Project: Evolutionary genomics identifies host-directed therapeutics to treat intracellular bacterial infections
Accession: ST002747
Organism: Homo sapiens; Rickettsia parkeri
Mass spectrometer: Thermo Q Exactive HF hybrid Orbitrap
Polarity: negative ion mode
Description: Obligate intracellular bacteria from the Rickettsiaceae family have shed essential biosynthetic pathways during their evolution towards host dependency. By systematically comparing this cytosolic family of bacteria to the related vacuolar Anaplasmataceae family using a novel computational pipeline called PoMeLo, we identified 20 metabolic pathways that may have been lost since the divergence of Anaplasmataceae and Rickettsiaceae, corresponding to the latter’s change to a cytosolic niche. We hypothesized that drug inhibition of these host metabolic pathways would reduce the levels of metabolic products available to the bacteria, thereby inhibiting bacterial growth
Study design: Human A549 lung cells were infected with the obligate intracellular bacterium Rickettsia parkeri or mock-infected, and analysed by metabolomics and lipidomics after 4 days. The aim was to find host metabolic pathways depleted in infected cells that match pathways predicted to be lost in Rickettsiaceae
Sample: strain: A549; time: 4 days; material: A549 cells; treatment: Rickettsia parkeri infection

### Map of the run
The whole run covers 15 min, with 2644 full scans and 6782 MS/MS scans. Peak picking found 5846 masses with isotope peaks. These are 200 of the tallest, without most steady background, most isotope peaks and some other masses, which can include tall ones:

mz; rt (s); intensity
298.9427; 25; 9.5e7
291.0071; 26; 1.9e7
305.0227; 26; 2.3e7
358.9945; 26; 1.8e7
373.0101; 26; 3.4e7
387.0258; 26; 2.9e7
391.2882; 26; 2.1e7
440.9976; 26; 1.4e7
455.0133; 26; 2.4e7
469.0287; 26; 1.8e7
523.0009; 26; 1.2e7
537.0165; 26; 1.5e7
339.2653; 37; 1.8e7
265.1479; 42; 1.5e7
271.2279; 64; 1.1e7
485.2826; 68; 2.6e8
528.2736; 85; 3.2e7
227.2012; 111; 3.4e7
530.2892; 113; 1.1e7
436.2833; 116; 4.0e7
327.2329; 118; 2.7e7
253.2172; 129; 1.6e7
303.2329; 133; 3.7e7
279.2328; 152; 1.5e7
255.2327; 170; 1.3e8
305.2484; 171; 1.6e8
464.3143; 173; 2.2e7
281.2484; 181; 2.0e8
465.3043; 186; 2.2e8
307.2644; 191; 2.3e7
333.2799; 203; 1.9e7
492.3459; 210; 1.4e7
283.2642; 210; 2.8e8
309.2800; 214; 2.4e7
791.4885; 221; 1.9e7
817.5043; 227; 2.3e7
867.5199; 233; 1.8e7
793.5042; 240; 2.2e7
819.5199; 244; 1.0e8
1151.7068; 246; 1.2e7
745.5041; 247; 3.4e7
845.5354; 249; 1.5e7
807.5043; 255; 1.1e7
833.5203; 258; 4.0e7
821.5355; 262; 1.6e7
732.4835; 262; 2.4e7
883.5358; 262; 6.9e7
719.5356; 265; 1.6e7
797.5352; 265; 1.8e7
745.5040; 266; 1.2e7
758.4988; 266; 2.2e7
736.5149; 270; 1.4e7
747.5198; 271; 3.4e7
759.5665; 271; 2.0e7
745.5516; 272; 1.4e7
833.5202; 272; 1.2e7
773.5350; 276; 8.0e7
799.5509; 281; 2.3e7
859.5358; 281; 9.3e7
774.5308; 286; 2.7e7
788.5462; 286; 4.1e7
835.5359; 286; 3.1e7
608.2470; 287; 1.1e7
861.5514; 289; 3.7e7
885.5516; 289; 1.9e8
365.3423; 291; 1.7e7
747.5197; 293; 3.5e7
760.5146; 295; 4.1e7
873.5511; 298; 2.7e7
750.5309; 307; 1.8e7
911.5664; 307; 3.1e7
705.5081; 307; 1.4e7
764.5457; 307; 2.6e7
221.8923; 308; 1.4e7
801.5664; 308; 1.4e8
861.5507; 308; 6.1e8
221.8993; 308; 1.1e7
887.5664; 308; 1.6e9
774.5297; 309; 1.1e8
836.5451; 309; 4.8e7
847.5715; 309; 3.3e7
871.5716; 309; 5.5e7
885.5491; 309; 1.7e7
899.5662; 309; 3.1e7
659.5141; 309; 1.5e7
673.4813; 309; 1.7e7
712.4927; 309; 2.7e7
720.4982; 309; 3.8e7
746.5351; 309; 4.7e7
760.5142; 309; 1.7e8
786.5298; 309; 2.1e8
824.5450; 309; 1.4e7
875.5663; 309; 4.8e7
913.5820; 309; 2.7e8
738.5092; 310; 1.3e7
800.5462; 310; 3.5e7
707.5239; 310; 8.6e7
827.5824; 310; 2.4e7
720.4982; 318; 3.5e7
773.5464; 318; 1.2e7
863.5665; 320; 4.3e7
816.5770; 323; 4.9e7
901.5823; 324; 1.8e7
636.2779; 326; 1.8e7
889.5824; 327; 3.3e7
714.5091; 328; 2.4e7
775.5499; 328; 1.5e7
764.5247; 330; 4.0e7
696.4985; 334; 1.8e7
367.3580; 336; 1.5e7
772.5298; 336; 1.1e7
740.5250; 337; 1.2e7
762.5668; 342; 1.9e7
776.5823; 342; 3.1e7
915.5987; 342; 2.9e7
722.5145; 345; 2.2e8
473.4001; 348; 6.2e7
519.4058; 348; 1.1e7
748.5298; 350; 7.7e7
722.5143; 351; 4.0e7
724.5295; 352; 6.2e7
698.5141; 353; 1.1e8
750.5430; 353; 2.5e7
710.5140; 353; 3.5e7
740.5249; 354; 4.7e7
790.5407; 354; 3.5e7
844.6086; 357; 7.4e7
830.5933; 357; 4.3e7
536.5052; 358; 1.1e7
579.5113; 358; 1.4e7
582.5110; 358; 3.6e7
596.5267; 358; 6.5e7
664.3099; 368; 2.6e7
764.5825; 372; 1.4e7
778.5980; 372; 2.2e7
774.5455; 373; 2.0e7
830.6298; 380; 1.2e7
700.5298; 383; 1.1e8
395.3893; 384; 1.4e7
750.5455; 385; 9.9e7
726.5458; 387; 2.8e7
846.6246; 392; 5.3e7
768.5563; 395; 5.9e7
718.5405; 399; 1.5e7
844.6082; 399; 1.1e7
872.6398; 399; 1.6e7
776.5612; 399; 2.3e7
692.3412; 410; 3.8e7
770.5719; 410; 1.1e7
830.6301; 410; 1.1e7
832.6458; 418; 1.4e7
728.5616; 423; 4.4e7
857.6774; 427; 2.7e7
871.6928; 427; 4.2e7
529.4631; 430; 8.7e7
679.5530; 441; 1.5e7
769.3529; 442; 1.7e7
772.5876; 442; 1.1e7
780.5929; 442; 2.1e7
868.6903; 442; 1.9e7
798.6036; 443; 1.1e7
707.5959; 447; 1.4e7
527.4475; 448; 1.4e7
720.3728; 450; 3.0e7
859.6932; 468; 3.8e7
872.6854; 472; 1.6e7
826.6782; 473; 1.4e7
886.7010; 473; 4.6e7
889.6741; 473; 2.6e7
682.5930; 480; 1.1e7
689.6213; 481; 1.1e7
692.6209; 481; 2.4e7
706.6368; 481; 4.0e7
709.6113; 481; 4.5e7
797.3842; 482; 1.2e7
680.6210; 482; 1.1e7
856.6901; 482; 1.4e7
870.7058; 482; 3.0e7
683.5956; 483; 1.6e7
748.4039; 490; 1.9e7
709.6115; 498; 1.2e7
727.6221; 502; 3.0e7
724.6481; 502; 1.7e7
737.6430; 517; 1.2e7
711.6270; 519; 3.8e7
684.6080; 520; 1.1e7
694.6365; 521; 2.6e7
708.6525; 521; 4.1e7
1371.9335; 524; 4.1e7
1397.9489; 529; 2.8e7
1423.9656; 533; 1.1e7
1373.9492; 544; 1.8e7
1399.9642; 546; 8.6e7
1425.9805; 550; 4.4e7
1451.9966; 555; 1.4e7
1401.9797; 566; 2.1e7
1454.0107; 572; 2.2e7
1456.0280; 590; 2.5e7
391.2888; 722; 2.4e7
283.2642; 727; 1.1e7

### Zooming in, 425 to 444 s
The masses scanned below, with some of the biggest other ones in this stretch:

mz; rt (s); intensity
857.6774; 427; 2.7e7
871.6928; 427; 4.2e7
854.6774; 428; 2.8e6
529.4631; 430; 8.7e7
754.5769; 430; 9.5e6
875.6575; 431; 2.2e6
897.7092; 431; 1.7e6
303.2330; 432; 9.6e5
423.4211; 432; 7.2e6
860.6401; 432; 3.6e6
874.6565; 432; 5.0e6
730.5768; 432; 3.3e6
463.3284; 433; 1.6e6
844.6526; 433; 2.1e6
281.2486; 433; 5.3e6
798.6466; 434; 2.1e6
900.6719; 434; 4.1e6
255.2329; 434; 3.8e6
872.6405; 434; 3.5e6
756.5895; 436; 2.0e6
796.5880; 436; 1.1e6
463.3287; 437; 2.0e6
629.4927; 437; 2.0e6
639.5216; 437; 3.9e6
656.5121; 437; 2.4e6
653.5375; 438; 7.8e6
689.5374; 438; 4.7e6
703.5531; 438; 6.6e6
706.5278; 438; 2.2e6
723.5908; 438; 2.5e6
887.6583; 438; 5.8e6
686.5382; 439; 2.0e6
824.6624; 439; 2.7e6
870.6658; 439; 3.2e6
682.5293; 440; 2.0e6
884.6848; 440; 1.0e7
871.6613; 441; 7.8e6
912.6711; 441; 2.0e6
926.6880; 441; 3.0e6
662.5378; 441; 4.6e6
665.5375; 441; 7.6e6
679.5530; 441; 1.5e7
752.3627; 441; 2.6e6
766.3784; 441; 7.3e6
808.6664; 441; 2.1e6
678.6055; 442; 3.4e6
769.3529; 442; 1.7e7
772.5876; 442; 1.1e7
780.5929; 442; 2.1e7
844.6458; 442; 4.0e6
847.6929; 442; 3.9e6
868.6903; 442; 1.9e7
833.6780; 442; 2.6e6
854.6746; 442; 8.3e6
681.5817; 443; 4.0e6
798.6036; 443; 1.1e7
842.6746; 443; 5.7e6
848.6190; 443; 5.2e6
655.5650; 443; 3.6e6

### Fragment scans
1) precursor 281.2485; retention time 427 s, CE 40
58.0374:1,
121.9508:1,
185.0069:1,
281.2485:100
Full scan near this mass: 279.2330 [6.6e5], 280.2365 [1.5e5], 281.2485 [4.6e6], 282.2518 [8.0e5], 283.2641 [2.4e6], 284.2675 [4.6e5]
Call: Best ion formula, uncertain: C18H33O2-. This scan alone may not settle the call.

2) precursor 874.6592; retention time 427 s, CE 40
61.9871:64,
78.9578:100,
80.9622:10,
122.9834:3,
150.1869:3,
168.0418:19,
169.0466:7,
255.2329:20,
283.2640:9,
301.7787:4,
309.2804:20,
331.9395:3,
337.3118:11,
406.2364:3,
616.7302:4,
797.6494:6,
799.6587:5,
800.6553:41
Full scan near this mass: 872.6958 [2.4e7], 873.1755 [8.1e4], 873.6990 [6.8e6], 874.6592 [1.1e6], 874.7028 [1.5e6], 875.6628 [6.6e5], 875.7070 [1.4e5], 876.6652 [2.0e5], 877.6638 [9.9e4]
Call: Best ion formula, uncertain: C48H93NO10P-. This scan alone may not settle the call. The spectrum may be mixed.

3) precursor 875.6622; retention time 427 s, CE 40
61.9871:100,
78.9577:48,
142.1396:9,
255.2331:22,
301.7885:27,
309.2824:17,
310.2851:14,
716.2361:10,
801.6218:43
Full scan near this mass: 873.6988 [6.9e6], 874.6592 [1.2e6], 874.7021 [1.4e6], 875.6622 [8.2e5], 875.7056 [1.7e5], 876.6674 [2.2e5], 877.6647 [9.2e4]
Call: Best ion formula, uncertain: C48H93NO10P-. What was isolated is the M+1 isotope of that ion.

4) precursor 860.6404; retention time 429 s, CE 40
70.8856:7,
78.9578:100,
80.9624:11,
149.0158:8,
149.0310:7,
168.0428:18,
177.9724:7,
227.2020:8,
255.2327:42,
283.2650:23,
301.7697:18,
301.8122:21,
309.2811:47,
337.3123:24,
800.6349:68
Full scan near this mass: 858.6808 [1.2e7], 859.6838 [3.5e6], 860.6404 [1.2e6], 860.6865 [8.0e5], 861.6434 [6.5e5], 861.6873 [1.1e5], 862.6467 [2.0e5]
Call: Best ion formula, uncertain: C47H91NO10P-. This scan alone may not settle the call.

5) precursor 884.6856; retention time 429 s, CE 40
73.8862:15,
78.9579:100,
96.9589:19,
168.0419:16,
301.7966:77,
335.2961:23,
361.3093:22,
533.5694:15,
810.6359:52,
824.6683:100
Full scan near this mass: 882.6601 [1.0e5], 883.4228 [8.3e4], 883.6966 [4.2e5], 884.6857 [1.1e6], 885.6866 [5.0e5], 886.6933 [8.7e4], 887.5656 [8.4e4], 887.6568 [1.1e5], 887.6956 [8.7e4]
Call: Ion formula C50H94NO11-; adduct and structure open. Some main peaks are unassigned, so the spectrum may be mixed.

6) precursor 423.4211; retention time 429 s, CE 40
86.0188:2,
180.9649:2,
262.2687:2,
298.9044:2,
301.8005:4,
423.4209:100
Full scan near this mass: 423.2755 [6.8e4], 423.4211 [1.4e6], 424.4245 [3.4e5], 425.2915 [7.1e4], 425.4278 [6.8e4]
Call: Best ion formula, uncertain: C28H55O2-.

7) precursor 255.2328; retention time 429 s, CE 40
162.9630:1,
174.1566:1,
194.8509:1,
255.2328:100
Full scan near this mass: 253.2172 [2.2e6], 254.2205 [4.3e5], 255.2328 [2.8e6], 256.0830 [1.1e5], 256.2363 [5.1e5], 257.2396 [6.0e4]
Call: Best ion formula, uncertain: C16H31O2-. This scan alone may not settle the call.

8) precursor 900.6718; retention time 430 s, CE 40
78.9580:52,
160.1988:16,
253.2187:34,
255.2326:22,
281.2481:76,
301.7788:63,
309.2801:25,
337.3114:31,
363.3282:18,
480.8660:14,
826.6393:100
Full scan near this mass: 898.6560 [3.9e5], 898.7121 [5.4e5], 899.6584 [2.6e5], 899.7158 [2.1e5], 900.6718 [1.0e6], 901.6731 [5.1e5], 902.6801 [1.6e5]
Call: Ion formula C50H95NO10P-; adduct and structure open.

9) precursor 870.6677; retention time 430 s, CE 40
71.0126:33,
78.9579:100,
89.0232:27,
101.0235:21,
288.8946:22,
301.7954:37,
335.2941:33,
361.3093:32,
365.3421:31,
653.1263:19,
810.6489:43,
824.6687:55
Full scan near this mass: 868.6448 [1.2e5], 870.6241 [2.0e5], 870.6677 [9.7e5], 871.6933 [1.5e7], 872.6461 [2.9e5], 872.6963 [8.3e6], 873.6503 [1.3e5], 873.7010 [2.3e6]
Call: Elutes with scan 5, and together they fit one molecule, C48H91NO9, as [M+CH3COO]- there and [M+HCOO]- here. The ion is then C49H92NO11-.

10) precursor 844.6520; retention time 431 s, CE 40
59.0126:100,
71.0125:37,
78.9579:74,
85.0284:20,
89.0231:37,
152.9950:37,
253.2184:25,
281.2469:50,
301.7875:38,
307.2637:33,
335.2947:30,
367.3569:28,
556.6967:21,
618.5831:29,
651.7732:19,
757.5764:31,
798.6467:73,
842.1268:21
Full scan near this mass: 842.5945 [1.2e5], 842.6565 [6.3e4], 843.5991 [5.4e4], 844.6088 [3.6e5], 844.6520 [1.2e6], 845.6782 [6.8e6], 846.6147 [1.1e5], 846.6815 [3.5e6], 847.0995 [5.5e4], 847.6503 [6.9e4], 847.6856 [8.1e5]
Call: Ion formula C47H90NO11-; adduct and structure open. This scan alone may not settle the call.

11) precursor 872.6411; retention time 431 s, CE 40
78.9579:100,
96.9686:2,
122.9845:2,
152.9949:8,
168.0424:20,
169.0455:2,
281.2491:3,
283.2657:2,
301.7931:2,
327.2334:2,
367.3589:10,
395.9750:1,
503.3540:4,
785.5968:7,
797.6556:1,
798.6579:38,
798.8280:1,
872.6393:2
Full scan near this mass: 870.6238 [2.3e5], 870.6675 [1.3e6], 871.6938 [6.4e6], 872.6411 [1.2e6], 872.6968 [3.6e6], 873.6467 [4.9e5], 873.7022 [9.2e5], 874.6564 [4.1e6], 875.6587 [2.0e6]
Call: Ion formula C48H91NO10P-; adduct and structure open. The spectrum may be mixed.

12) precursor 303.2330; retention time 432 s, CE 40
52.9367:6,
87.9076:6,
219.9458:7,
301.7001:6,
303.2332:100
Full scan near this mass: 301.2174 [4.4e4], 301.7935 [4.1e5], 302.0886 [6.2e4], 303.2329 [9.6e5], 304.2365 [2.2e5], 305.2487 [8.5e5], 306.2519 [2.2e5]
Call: Best ion formula, uncertain: C20H31O2-. May be an in-source fragment.

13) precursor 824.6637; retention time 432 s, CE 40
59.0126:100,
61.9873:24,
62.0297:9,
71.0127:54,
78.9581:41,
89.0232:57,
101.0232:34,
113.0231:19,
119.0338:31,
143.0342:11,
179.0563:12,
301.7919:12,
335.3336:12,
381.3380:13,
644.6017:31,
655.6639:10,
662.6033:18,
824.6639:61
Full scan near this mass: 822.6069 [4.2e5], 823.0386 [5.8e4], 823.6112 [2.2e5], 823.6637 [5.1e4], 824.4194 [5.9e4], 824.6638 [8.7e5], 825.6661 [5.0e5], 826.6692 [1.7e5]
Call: Appears at about the same time as scan 5, and together they fit one molecule, C48H91NO9, as [M+CH3COO]- there and [M-H]- here. The ion is then C48H90NO9-.

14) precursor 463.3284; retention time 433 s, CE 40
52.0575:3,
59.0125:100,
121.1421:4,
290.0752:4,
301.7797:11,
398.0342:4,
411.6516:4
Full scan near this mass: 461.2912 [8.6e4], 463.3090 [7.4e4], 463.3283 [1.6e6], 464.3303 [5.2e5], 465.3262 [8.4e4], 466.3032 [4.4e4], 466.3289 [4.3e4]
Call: Best ion formula, uncertain: C24H47O8-. This scan alone may not settle the call.

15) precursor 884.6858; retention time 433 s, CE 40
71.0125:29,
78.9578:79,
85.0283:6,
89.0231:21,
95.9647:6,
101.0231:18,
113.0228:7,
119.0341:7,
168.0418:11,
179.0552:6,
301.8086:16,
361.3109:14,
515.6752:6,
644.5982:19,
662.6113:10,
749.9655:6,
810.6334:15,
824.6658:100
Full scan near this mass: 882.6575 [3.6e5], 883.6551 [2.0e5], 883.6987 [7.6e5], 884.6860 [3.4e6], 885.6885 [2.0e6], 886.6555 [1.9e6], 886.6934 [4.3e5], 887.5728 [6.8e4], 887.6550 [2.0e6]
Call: Ion formula C50H94NO11-; adduct and structure open.

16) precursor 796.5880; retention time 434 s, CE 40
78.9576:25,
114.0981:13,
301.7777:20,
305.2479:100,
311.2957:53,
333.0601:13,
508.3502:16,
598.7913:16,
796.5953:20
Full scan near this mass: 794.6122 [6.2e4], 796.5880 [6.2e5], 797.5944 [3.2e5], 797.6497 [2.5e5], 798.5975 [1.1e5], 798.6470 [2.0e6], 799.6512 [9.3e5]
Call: Probably PE 40:3, C45H84NO8P, as [M-H]-. This scan alone may not settle the call. Estimated probability 0.75.
Peak formulas, by exact mass:
  m/z 305.2479 C20H33O2-
  m/z 311.2957 C20H39O2-

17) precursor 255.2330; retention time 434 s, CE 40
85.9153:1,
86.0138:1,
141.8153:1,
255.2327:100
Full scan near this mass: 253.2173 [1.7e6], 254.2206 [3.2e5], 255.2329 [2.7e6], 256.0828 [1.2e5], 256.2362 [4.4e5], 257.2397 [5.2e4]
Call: Best ion formula, uncertain: C16H31O2-. May be an in-source fragment.

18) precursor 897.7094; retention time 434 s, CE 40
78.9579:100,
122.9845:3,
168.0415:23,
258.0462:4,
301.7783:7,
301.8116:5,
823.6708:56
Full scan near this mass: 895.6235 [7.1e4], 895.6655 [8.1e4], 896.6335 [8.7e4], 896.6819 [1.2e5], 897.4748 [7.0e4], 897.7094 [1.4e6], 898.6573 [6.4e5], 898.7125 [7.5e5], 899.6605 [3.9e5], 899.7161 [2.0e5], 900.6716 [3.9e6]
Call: Best ion formula, uncertain: C51H98N2O8P-.

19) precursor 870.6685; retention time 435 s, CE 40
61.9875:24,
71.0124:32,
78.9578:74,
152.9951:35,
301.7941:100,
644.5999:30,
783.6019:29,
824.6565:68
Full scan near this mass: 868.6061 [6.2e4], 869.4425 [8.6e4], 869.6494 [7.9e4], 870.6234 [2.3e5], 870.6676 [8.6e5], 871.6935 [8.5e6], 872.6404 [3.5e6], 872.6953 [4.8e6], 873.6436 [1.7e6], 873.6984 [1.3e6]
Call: Appears at about the same time as scan 5, and the two masses fit one molecule, C48H91NO9, as [M+CH3COO]- there and [M+HCOO]- here. The ion is then C49H92NO11-.

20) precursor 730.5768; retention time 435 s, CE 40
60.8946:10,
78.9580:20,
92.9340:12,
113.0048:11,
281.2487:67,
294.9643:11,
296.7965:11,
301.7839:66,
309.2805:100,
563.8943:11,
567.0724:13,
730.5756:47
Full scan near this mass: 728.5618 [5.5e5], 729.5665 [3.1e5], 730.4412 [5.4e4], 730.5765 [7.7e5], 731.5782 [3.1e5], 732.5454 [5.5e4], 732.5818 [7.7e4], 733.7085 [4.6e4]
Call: Ion C41H81NO7P-, likely [M-H]- of C41H82NO7P; structure open. Estimated probability 0.88. Likely class: Glycerophospholipids. This scan alone may not settle the call.
Peak formulas, by exact mass:
  m/z 78.9580 O3P-
  m/z 281.2487 C18H33O2-
  m/z 309.2805 C20H37O2-
  m/z 730.5756 C41H81NO7P- precursor

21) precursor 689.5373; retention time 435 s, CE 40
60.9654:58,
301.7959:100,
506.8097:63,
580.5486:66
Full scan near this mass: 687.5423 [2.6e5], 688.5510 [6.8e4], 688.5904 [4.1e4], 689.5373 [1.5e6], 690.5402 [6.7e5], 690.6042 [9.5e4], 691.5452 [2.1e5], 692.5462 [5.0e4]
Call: Best ion formula, uncertain: C42H73O7-. Some main peaks are unassigned, so the spectrum may be mixed.

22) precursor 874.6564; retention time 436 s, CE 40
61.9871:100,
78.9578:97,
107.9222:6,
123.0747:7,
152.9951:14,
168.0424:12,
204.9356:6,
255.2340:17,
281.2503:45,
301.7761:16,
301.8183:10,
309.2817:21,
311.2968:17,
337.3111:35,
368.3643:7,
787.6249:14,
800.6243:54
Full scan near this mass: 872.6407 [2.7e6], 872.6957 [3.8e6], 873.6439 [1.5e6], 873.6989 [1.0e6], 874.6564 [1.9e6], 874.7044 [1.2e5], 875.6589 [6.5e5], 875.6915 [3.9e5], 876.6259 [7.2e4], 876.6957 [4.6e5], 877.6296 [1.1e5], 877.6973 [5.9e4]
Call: Ion formula C48H93NO10P-; adduct and structure open. This scan alone may not settle the call.

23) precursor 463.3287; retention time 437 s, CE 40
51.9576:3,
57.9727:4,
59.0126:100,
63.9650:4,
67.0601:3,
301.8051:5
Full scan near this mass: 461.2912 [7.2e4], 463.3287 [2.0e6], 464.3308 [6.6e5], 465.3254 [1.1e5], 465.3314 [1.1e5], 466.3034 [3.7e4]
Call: Best ion formula, uncertain: C24H47O8-. This scan alone may not settle the call.

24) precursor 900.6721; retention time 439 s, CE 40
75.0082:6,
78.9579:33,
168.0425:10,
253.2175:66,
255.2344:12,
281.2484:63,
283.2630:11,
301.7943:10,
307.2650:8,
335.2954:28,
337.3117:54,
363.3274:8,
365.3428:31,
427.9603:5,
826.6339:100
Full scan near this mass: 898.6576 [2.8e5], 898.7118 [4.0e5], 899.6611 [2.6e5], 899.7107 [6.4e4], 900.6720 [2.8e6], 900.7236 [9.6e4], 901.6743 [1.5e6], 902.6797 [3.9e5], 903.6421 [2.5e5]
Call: Fragments are those of a phosphatidylcholine. Mass fits PC 40:2, C48H92NO8P, as [M+CH3COO]-. Sum composition; the individual chains are not resolved.
Peak formulas, by exact mass:
  m/z 75.0082 C2H3O3-
  m/z 168.0425 C4H11NO4P-
  m/z 253.2175 C16H29O2-
  m/z 281.2484 C18H33O2-
  m/z 283.2630 C18H35O2-
  m/z 335.2954 C22H39O2-
  m/z 337.3117 C22H41O2-
  m/z 363.3274 C24H43O2-
  m/z 365.3428 C24H45O2-
  m/z 826.6339 C47H89NO8P- (loss of C3H6O2)

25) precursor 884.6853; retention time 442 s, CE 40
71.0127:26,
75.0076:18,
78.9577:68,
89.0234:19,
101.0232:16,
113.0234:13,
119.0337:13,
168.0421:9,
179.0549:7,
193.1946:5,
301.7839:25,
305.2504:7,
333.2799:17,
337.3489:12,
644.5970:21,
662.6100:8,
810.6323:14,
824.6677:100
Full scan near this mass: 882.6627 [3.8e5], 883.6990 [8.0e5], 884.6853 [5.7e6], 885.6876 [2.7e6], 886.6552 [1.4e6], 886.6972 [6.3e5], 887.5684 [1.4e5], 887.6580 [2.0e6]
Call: Best ion formula, uncertain: C50H94NO11-. This scan alone may not settle the call.

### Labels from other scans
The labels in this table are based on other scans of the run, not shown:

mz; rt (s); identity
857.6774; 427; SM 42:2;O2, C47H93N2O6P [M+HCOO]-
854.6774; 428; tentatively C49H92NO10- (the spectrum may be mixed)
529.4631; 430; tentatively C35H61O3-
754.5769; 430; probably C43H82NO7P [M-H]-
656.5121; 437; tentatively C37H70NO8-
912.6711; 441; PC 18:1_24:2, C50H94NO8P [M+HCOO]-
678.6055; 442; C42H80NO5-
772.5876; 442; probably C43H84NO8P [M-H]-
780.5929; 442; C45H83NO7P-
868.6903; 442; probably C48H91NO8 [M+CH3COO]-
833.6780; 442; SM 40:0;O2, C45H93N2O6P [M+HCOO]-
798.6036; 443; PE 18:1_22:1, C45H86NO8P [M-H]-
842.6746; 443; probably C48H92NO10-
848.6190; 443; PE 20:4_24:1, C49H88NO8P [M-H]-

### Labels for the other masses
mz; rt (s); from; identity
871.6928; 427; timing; probably [M+CH3COO]- of the molecule that gives 857.6774 (SM 42:2;O2)
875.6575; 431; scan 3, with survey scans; probably an isotope peak of 874.6565
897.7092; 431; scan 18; tentatively C51H98N2O8P-
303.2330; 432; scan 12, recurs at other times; tentatively C20H31O2- (perhaps background, or a peak's tail)
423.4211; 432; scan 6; tentatively C28H55O2-
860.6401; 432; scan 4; tentatively C47H91NO10P-
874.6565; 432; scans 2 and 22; tentatively C48H93NO10P- (the spectrum may be mixed)
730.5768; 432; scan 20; probably C41H82NO7P [M-H]-
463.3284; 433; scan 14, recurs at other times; tentatively C24H47O8- (perhaps background, or a peak's tail)
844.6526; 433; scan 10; probably C47H90NO11-
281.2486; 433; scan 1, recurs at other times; tentatively C18H33O2- (perhaps background, or a peak's tail)
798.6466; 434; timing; probably an in-source fragment of the molecule that gives 844.6526 (C47H90NO11-)
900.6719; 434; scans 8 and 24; PC 40:2, C48H92NO8P [M+CH3COO]-
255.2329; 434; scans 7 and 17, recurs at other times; tentatively C16H31O2- (perhaps background, or a peak's tail)
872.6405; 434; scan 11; probably C48H91NO10P- (the spectrum may be mixed)
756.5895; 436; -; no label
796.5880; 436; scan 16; likely PE 40:3, C45H84NO8P [M-H]-
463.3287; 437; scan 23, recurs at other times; tentatively C24H47O8- (perhaps background, or a peak's tail)
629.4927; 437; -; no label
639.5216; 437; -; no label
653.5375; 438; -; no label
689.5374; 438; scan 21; tentatively C42H73O7- (the spectrum may be mixed), which with 703.5531 and 706.5278 fits [M+HCOO]- of C41H72O5
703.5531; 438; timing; probably [M+CH3COO]- of the molecule that gives 689.5374 (tentatively C41H72O5)
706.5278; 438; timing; probably [M+NO3]- of the molecule that gives 689.5374 (tentatively C41H72O5)
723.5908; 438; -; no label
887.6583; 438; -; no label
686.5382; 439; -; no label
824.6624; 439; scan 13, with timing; probably [M-H]- of the molecule that gives 884.6848 (C48H91NO9)
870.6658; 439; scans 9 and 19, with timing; probably [M+HCOO]- of the molecule that gives 884.6848 (C48H91NO9)
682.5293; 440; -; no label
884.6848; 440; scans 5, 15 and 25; probably C50H94NO11- (the spectrum may be mixed), which with 824.6624 and 870.6658 fits [M+CH3COO]- of C48H91NO9
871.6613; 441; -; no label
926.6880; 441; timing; probably [M+CH3COO]- of the molecule that gives 912.6711 (PC 18:1_24:2)
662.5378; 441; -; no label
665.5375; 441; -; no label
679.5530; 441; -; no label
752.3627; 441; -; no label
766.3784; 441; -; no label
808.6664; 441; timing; probably [M-H]- of the molecule that gives 868.6903 (C48H91NO8)
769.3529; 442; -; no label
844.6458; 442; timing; probably [M+Cl]- of the molecule that gives 868.6903 (C48H91NO8)
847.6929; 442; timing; probably [M+CH3COO]- of the molecule that gives 833.6780 (SM 40:0;O2)
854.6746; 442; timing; probably [M+HCOO]- of the molecule that gives 868.6903 (C48H91NO8)
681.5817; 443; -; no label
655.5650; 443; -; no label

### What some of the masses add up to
- At 427 s, 2 masses probably come from one molecule, SM 42:2;O2 (C47H93N2O6P): 857.6774 [M+HCOO]- and 871.6928 [M+CH3COO]-.
- At 438 s, 3 masses probably come from one molecule, C41H72O5: 689.5374 [M+HCOO]-, 703.5531 [M+CH3COO]- and 706.5278 [M+NO3]-.
- At 440 s, 3 masses probably come from one molecule, C48H91NO9: 884.6848 [M+CH3COO]-, 824.6624 [M-H]- and 870.6658 [M+HCOO]-.
- At 441 s, 2 masses probably come from one molecule, PC 18:1_24:2 (C50H94NO8P): 912.6711 [M+HCOO]- and 926.6880 [M+CH3COO]-.
- At 442 s, 4 masses probably come from one molecule, C48H91NO8: 868.6903 [M+CH3COO]-, 808.6664 [M-H]-, 854.6746 [M+HCOO]- and 844.6458 [M+Cl]-.
- At 442 s, 2 masses probably come from one molecule, SM 40:0;O2 (C45H93N2O6P): 833.6780 [M+HCOO]- and 847.6929 [M+CH3COO]-.